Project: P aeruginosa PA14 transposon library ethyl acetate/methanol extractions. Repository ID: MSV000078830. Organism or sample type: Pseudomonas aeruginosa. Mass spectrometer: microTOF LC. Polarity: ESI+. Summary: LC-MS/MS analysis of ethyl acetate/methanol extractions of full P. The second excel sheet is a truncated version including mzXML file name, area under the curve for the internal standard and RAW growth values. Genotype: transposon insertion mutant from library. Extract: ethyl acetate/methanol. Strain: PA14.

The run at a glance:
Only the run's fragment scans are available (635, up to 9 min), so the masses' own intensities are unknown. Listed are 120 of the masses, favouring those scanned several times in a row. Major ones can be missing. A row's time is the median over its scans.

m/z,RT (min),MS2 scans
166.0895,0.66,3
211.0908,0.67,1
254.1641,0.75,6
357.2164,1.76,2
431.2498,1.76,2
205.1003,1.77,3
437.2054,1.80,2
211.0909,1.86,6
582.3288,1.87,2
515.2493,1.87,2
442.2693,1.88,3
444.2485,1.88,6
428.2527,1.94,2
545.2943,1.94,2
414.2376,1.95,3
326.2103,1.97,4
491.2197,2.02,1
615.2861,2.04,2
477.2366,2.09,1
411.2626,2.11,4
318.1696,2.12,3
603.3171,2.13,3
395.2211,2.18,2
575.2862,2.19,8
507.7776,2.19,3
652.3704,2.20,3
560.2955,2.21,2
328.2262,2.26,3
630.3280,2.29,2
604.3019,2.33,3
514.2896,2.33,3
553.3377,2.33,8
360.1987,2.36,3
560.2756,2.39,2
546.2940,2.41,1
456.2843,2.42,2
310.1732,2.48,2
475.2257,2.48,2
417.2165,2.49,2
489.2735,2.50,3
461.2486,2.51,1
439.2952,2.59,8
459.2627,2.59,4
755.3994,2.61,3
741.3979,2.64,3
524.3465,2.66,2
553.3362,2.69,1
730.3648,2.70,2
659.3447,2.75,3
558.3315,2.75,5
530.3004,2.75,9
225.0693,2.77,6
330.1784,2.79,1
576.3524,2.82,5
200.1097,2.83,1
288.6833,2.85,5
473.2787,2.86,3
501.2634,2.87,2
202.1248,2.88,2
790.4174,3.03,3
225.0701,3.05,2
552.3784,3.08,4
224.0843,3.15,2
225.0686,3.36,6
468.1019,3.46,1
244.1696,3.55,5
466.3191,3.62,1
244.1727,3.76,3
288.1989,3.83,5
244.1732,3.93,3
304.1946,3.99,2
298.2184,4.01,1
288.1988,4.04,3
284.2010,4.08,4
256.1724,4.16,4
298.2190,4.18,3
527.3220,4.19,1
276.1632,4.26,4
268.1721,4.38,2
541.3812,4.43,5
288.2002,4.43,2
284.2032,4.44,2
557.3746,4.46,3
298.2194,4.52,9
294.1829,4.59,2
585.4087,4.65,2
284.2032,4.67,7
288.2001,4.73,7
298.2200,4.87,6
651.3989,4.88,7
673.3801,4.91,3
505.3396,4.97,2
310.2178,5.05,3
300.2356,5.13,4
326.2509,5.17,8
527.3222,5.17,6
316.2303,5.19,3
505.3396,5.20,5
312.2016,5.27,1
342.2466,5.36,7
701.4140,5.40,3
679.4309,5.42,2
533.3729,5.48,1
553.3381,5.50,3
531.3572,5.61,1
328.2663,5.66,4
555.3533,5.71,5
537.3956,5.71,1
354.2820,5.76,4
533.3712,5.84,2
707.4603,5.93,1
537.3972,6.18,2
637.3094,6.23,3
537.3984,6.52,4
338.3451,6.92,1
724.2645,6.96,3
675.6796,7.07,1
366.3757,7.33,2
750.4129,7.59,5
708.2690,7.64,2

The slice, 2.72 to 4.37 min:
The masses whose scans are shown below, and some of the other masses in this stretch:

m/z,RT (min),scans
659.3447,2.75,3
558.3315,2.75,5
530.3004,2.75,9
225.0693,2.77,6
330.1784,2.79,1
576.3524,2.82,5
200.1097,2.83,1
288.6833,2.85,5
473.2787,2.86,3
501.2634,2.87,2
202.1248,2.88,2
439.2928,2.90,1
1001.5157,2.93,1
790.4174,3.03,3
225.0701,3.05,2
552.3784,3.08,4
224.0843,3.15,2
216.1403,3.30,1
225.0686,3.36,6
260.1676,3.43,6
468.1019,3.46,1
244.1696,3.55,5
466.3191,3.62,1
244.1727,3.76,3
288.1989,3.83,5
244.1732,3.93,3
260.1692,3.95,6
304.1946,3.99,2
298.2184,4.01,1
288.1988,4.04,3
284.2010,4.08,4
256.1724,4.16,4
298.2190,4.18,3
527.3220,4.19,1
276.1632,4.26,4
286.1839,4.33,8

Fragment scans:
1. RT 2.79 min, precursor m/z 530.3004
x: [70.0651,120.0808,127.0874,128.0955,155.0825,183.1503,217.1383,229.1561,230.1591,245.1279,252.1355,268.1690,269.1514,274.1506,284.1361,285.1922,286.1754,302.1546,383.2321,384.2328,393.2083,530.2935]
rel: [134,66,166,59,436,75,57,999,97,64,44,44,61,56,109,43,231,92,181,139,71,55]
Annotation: Fragment formulas: 155.0825 C7H11N2O2+, 127.0874 C6H11N2O+. [M+H]+ of C27H39N5O6; a weak lead is CCC(C)C(NC(=O)C1CCCN1C(=O)CNC(=O)C1CCCN1C(=O)C(N)Cc1ccccc1)C(=O)O or something close to it. Class: Polypeptides.
Chance of each structure for C27H39N5O6 [M+H]+:
CCC(C)C(NC(=O)C1CCCN1C(=O)CNC(=O)C1CCCN1C(=O)C(N)Cc1ccccc1)C(=O)O, p=0.36
CC(C)CC(NC(=O)C1CCCN1C(=O)CNC(=O)C1CCCN1C(=O)C(N)Cc1ccccc1)C(=O)O (in silico), p=0.08
CCC(C)C(NC(=O)C1CCCN1C(=O)C(Cc1ccccc1)NC(=O)C1CCCN1C(=O)CN)C(=O)O, p=0.04
not listed, p=0.52

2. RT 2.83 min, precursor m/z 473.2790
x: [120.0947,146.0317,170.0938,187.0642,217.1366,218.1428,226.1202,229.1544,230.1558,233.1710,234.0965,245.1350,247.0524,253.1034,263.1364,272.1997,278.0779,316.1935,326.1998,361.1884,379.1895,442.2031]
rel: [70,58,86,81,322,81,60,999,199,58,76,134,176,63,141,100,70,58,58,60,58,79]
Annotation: Ion C25H37N4O5+, likely [M+H]+ of C25H36N4O5; structure open. Class: Polypeptides. This scan alone may not settle the call.
Chance of each structure for C25H36N4O5 [M+H]+:
CCC(C)C(NC(=O)C1CCCN1C(=O)C(Cc1ccccc1)NC(=O)C1CCCN1)C(=O)O (in silico), p=0.17
CC(C)CC(NC(=O)C1CCCN1C(=O)C(Cc1ccccc1)NC(=O)C1CCCN1)C(=O)O (in silico), p=0.03
not listed, p=0.80

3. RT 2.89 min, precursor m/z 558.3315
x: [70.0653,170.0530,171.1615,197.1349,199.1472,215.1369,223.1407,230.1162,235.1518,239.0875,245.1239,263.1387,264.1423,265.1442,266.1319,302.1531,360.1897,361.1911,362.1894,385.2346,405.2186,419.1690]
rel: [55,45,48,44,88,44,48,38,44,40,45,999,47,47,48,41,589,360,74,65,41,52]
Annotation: [M+H]+ of C29H43N5O6; probably CC(C)C(N)C(=O)NC(C(=O)N1CCCC1C(=O)N1CCCC1C(=O)NC(Cc1ccccc1)C(=O)O)C(C)C or a near isomer.

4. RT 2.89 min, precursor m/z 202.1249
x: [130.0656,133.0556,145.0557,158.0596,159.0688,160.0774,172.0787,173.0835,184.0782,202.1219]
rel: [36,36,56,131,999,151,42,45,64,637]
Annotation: Tentatively 2-butyl-1H-quinolin-4-one, CCCCc1cc(=O)c2ccccc2[nH]1 (C13H15NO, [M+H]+).
Chance of each structure for C13H15NO [M+H]+:
2-butyl-1H-quinolin-4-one, CCCCc1cc(=O)c2ccccc2[nH]1, p=0.66
2-(2-methylpropyl)-1H-quinolin-4-one, CC(C)Cc1cc(=O)c2ccccc2[nH]1, p=0.06
3-butyl-1H-quinolin-4-one, CCCCc1c[nH]c2ccccc2c1=O, p=0.03
not listed, p=0.25

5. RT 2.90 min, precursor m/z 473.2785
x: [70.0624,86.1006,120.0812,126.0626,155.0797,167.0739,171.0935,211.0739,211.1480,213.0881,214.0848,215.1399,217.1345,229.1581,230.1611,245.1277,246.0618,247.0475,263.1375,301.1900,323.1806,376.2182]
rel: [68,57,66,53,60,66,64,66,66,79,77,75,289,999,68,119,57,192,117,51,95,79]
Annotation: Ion C25H37N4O5+, likely [M+H]+ of C25H36N4O5; structure open. Class: Polypeptides. This scan alone may not settle the call.
Chance of each structure for C25H36N4O5 [M+H]+:
CCC(C)C(NC(=O)C1CCCN1C(=O)C(Cc1ccccc1)NC(=O)C1CCCN1)C(=O)O (in silico), p=0.17
CC(C)CC(NC(=O)C1CCCN1C(=O)C(Cc1ccccc1)NC(=O)C1CCCN1)C(=O)O (in silico), p=0.03
not listed, p=0.80

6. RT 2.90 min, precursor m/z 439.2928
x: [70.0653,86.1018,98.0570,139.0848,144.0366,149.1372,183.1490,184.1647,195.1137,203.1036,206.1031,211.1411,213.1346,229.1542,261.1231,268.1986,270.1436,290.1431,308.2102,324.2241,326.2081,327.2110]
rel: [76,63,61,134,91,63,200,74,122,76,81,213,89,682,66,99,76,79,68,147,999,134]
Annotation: Fragment formulas: 229.1542 C11H21N2O3+, 211.1411 C6H19N4O4+, 183.1490 C10H19N2O+, 139.0848 C7H11N2O+. Ion formula probably C22H39N4O5+.
Chance of each structure for C22H38N4O5 [M+H]+:
CC(C)CC(N)C(=O)N1CCCC1C(=O)N1CCCC1C(=O)NC(CC(C)C)C(=O)O, p=0.06
CCC(C)C(N)C(=O)N1CCCC1C(=O)N1CCCC1C(=O)NC(C(=O)O)C(C)CC (in silico), p=0.05
not listed, p=0.89

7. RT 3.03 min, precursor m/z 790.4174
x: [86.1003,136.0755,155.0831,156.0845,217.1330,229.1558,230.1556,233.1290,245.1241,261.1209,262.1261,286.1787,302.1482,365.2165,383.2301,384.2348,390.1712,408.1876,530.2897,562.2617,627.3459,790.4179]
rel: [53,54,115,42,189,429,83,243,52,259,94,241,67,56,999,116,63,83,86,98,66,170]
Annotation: [M+H]+ of C41H55N7O9; a weak lead is CCC(C)C(NC(=O)C1CCCN1C(=O)CNC(=O)C1CCCN1C(=O)C(Cc1ccccc1)NC(=O)C1CCCN1C(=O)C(N)Cc1ccc(O)cc1)C(=O)O or something close to it.

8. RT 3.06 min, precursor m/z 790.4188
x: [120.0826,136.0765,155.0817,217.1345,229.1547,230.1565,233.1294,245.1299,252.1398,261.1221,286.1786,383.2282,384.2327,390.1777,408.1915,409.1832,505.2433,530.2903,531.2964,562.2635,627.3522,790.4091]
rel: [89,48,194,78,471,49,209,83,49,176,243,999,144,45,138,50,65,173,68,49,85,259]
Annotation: [M+H]+ of C41H55N7O9; a weak lead is CCC(C)C(NC(=O)C1CCCN1C(=O)CNC(=O)C1CCCN1C(=O)C(Cc1ccccc1)NC(=O)C1CCCN1C(=O)C(N)Cc1ccc(O)cc1)C(=O)O or something close to it. This scan alone may not settle the call.

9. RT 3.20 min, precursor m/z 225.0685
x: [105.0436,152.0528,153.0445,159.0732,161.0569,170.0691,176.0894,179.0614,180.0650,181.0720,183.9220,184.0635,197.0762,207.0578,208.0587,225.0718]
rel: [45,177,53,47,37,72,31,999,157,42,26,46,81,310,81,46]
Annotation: Best structure, with high confidence: phenazine-1-carboxylic acid, O=C(O)c1cccc2nc3ccccc3nc12 (C13H8N2O2, [M+H]+). Class: Diazanaphthalenes. This scan alone may not settle the call.
Chance of each structure for C13H8N2O2 [M+H]+:
phenazine-1-carboxylic acid, O=C(O)c1cccc2nc3ccccc3nc12, p=0.91
not listed, p=0.09

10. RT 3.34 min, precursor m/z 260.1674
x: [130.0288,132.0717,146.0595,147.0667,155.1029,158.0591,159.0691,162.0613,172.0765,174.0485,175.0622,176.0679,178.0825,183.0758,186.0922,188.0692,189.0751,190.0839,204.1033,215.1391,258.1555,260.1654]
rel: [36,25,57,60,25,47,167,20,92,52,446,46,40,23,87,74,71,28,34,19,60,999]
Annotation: Likely calcium adduct ion: CaC15H26N+.

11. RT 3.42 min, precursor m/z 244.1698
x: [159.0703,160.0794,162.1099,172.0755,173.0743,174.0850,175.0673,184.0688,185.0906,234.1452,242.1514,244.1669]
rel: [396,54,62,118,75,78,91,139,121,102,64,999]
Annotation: Composition C16H22NO+; not identified further.

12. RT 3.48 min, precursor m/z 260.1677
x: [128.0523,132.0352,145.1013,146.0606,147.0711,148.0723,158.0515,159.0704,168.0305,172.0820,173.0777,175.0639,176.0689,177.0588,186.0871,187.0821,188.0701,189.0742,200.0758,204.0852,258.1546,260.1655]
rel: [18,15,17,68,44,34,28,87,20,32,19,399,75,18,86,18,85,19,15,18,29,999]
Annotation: Likely calcium adduct ion: CaC15H26N+.

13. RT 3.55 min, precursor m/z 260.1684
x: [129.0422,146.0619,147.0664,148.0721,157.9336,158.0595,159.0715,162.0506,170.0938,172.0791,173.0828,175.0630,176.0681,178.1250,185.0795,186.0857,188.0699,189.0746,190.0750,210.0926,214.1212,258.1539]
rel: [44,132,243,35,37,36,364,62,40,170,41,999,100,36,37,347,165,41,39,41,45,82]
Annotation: Likely calcium adduct ion: CaC15H26N+.

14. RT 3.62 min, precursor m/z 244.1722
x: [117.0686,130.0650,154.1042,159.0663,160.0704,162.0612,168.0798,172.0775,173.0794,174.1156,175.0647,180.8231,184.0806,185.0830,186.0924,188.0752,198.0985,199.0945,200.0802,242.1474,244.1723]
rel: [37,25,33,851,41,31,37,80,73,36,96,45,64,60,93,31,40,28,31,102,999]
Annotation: Ion formula probably C16H22NO+. This scan alone may not settle the call.
Chance of each structure for C16H21NO [M+H]+:
HHQ, CCCCCCCc1cc(=O)c2ccccc2[nH]1, p=0.08
2-(5-methylhexyl)-1H-quinolin-4-one, CC(C)CCCCc1cc(=O)c2ccccc2[nH]1, p=0.06
not listed, p=0.86

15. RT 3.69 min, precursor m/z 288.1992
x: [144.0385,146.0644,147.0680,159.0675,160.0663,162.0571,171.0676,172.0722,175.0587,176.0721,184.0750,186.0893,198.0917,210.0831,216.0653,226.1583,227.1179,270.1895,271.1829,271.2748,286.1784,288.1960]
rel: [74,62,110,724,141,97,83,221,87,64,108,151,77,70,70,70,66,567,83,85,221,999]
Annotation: Ion formula probably C18H26NO2+. This scan alone may not settle the call.

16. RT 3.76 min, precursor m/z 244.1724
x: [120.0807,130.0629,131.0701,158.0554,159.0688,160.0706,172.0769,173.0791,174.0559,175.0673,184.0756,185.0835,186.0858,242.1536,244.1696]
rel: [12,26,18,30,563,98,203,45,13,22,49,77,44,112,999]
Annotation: Ion formula probably C16H22NO+. This scan alone may not settle the call.
Chance of each structure for C16H21NO [M+H]+:
HHQ, CCCCCCCc1cc(=O)c2ccccc2[nH]1, p=0.08
2-(5-methylhexyl)-1H-quinolin-4-one, CC(C)CCCCc1cc(=O)c2ccccc2[nH]1, p=0.03
not listed, p=0.89

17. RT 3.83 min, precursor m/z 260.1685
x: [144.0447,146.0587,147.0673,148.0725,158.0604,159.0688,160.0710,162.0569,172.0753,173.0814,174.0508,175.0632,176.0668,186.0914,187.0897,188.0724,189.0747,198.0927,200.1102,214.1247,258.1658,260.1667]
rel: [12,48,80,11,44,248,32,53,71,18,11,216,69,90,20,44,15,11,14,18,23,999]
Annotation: Likely calcium adduct ion: CaC15H26N+.

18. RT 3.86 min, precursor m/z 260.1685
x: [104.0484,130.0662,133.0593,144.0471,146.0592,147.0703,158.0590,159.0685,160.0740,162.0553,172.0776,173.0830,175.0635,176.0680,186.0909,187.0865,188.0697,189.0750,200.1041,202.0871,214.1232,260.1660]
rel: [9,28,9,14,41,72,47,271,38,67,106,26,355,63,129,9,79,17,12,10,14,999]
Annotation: Likely calcium adduct ion: CaC15H26N+.

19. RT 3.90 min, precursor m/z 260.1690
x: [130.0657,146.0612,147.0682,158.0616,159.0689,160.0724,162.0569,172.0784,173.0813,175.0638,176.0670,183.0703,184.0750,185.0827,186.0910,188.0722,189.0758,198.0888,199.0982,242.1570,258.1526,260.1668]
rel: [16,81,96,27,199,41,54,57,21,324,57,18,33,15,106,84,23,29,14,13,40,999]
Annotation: Likely calcium adduct ion: CaC15H26N+.

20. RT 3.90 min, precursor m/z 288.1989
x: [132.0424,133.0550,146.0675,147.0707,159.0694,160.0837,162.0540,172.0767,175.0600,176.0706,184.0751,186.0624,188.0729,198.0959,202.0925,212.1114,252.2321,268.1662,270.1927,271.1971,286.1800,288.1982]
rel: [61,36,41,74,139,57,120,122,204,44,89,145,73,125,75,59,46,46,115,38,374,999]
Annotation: Ion formula probably C18H26NO2+. This scan alone may not settle the call.

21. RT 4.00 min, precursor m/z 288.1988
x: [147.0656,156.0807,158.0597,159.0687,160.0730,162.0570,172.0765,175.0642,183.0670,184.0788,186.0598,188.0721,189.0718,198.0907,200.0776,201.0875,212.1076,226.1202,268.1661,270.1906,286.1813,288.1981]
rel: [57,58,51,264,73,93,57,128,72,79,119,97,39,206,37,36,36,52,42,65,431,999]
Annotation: Ion formula probably C18H26NO2+. This scan alone may not settle the call.

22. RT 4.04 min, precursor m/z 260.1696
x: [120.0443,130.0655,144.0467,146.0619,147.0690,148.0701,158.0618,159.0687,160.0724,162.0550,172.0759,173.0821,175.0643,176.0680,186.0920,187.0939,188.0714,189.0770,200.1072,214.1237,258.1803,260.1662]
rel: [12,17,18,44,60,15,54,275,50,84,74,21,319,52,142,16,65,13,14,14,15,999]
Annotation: Likely calcium adduct ion: CaC15H26N+.

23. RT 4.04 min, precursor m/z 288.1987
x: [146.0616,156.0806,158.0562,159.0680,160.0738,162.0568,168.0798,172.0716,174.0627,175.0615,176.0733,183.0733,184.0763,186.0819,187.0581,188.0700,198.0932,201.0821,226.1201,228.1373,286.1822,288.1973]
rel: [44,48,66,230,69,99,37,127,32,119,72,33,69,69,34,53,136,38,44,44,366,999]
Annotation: Assigned ions: 188.0700 C11H10NO2+, 162.0568 C9H8NO2+, 156.0806 C11H10N+. Ion formula probably C18H26NO2+.

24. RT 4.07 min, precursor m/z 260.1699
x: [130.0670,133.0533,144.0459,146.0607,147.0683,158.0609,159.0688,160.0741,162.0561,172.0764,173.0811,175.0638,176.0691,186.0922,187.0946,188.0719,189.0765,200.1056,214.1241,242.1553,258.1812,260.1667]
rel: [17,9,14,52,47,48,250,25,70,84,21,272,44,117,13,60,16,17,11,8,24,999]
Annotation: Likely calcium adduct ion: CaC15H26N+.

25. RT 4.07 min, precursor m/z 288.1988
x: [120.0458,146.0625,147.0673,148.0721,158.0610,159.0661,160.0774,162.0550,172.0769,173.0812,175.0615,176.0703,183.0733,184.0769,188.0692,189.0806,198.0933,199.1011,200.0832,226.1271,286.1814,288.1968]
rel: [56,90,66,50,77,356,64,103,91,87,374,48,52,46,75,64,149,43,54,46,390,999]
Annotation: Ion formula probably C18H26NO2+.

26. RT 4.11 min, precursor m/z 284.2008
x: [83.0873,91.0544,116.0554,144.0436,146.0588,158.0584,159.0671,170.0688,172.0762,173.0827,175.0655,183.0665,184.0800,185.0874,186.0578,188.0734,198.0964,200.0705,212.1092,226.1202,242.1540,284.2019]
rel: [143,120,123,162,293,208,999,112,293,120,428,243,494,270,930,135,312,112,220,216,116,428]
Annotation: Ion C19H26NO+, likely [M+H]+ of C19H25NO; structure open.

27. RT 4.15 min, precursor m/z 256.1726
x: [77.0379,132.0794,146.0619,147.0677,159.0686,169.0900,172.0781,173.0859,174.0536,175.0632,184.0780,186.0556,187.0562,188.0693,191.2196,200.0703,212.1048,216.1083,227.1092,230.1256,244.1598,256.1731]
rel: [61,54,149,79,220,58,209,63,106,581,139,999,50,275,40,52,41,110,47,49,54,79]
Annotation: Likely calcium adduct ion: CaC13H28O2+.

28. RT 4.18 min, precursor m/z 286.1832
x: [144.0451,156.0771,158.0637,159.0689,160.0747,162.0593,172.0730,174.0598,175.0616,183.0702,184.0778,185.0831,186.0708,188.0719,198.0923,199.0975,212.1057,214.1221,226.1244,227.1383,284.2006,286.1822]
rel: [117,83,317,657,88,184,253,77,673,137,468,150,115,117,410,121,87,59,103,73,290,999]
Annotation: Tentatively 1-hydroxy-2-(non-1-en-1-yl)quinolin-4-one, CCCCCCCC=Cc1cc(=O)c2ccccc2n1O (C18H23NO2, [M+H]+). Class: Quinolines and derivatives.
Chance of each structure for C18H23NO2 [M+H]+:
1-hydroxy-2-(non-1-en-1-yl)quinolin-4-one, CCCCCCCC=Cc1cc(=O)c2ccccc2n1O, p=0.56
CCCCCC=CCc1c(C)c(O)c2ccccc2[n+]1[O-], p=0.17
not listed, p=0.27

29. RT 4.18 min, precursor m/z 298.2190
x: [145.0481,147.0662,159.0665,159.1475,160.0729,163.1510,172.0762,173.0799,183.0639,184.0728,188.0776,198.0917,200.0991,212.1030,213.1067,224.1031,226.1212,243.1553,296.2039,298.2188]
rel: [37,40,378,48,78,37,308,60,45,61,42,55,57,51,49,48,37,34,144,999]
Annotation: Ion formula probably C20H28NO+. This scan alone may not settle the call.

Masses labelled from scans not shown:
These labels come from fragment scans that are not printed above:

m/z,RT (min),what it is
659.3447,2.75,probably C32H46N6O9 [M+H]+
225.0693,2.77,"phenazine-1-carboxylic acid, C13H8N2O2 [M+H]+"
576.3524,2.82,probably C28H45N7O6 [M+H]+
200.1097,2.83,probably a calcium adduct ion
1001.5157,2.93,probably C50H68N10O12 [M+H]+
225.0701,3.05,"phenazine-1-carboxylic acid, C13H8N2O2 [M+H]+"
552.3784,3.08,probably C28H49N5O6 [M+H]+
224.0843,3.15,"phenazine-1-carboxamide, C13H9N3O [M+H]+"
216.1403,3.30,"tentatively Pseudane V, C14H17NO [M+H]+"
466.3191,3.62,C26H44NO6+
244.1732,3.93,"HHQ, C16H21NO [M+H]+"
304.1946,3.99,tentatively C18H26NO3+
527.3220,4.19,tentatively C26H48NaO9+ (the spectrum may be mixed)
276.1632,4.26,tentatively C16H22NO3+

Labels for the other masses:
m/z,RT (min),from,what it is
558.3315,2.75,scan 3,"likely CC(C)C(N)C(=O)NC(C(=O)N1CCCC1C(=O)N1CCCC1C(=O)NC(Cc1ccccc1)C(=O)O)C(C)C or an isomer, C29H43N5O6 [M+H]+"
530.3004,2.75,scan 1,"tentatively CCC(C)C(NC(=O)C1CCCN1C(=O)CNC(=O)C1CCCN1C(=O)C(N)Cc1ccccc1)C(=O)O or an isomer, C27H39N5O6 [M+H]+"
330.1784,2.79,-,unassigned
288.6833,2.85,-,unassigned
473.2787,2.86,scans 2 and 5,probably C25H36N4O5 [M+H]+
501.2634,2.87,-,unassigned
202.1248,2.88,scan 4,"tentatively 2-butyl-1H-quinolin-4-one, C13H15NO [M+H]+"
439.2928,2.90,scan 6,tentatively C22H39N4O5+
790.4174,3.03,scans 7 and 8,"tentatively CCC(C)C(NC(=O)C1CCCN1C(=O)CNC(=O)C1CCCN1C(=O)C(Cc1ccccc1)NC(=O)C1CCCN1C(=O)C(N)Cc1ccc(O)cc1)C(=O)O or an isomer, C41H55N7O9 [M+H]+"
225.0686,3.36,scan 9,"likely phenazine-1-carboxylic acid, C13H8N2O2 [M+H]+"
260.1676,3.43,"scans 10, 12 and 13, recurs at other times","probably a calcium adduct ion (perhaps background, or a peak's tail)"
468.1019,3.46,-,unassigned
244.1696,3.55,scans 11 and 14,probably C16H22NO+
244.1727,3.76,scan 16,tentatively C16H22NO+
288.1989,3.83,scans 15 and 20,tentatively C18H26NO2+
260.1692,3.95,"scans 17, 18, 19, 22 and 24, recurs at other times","probably a calcium adduct ion (perhaps background, or a peak's tail)"
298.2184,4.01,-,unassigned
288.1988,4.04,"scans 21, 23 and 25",tentatively C18H26NO2+
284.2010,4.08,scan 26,probably C19H25NO [M+H]+
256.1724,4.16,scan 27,probably a calcium adduct ion
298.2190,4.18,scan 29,tentatively C20H28NO+
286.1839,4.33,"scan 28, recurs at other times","tentatively 1-hydroxy-2-(non-1-en-1-yl)quinolin-4-one, C18H23NO2 [M+H]+ (perhaps background, or a peak's tail)"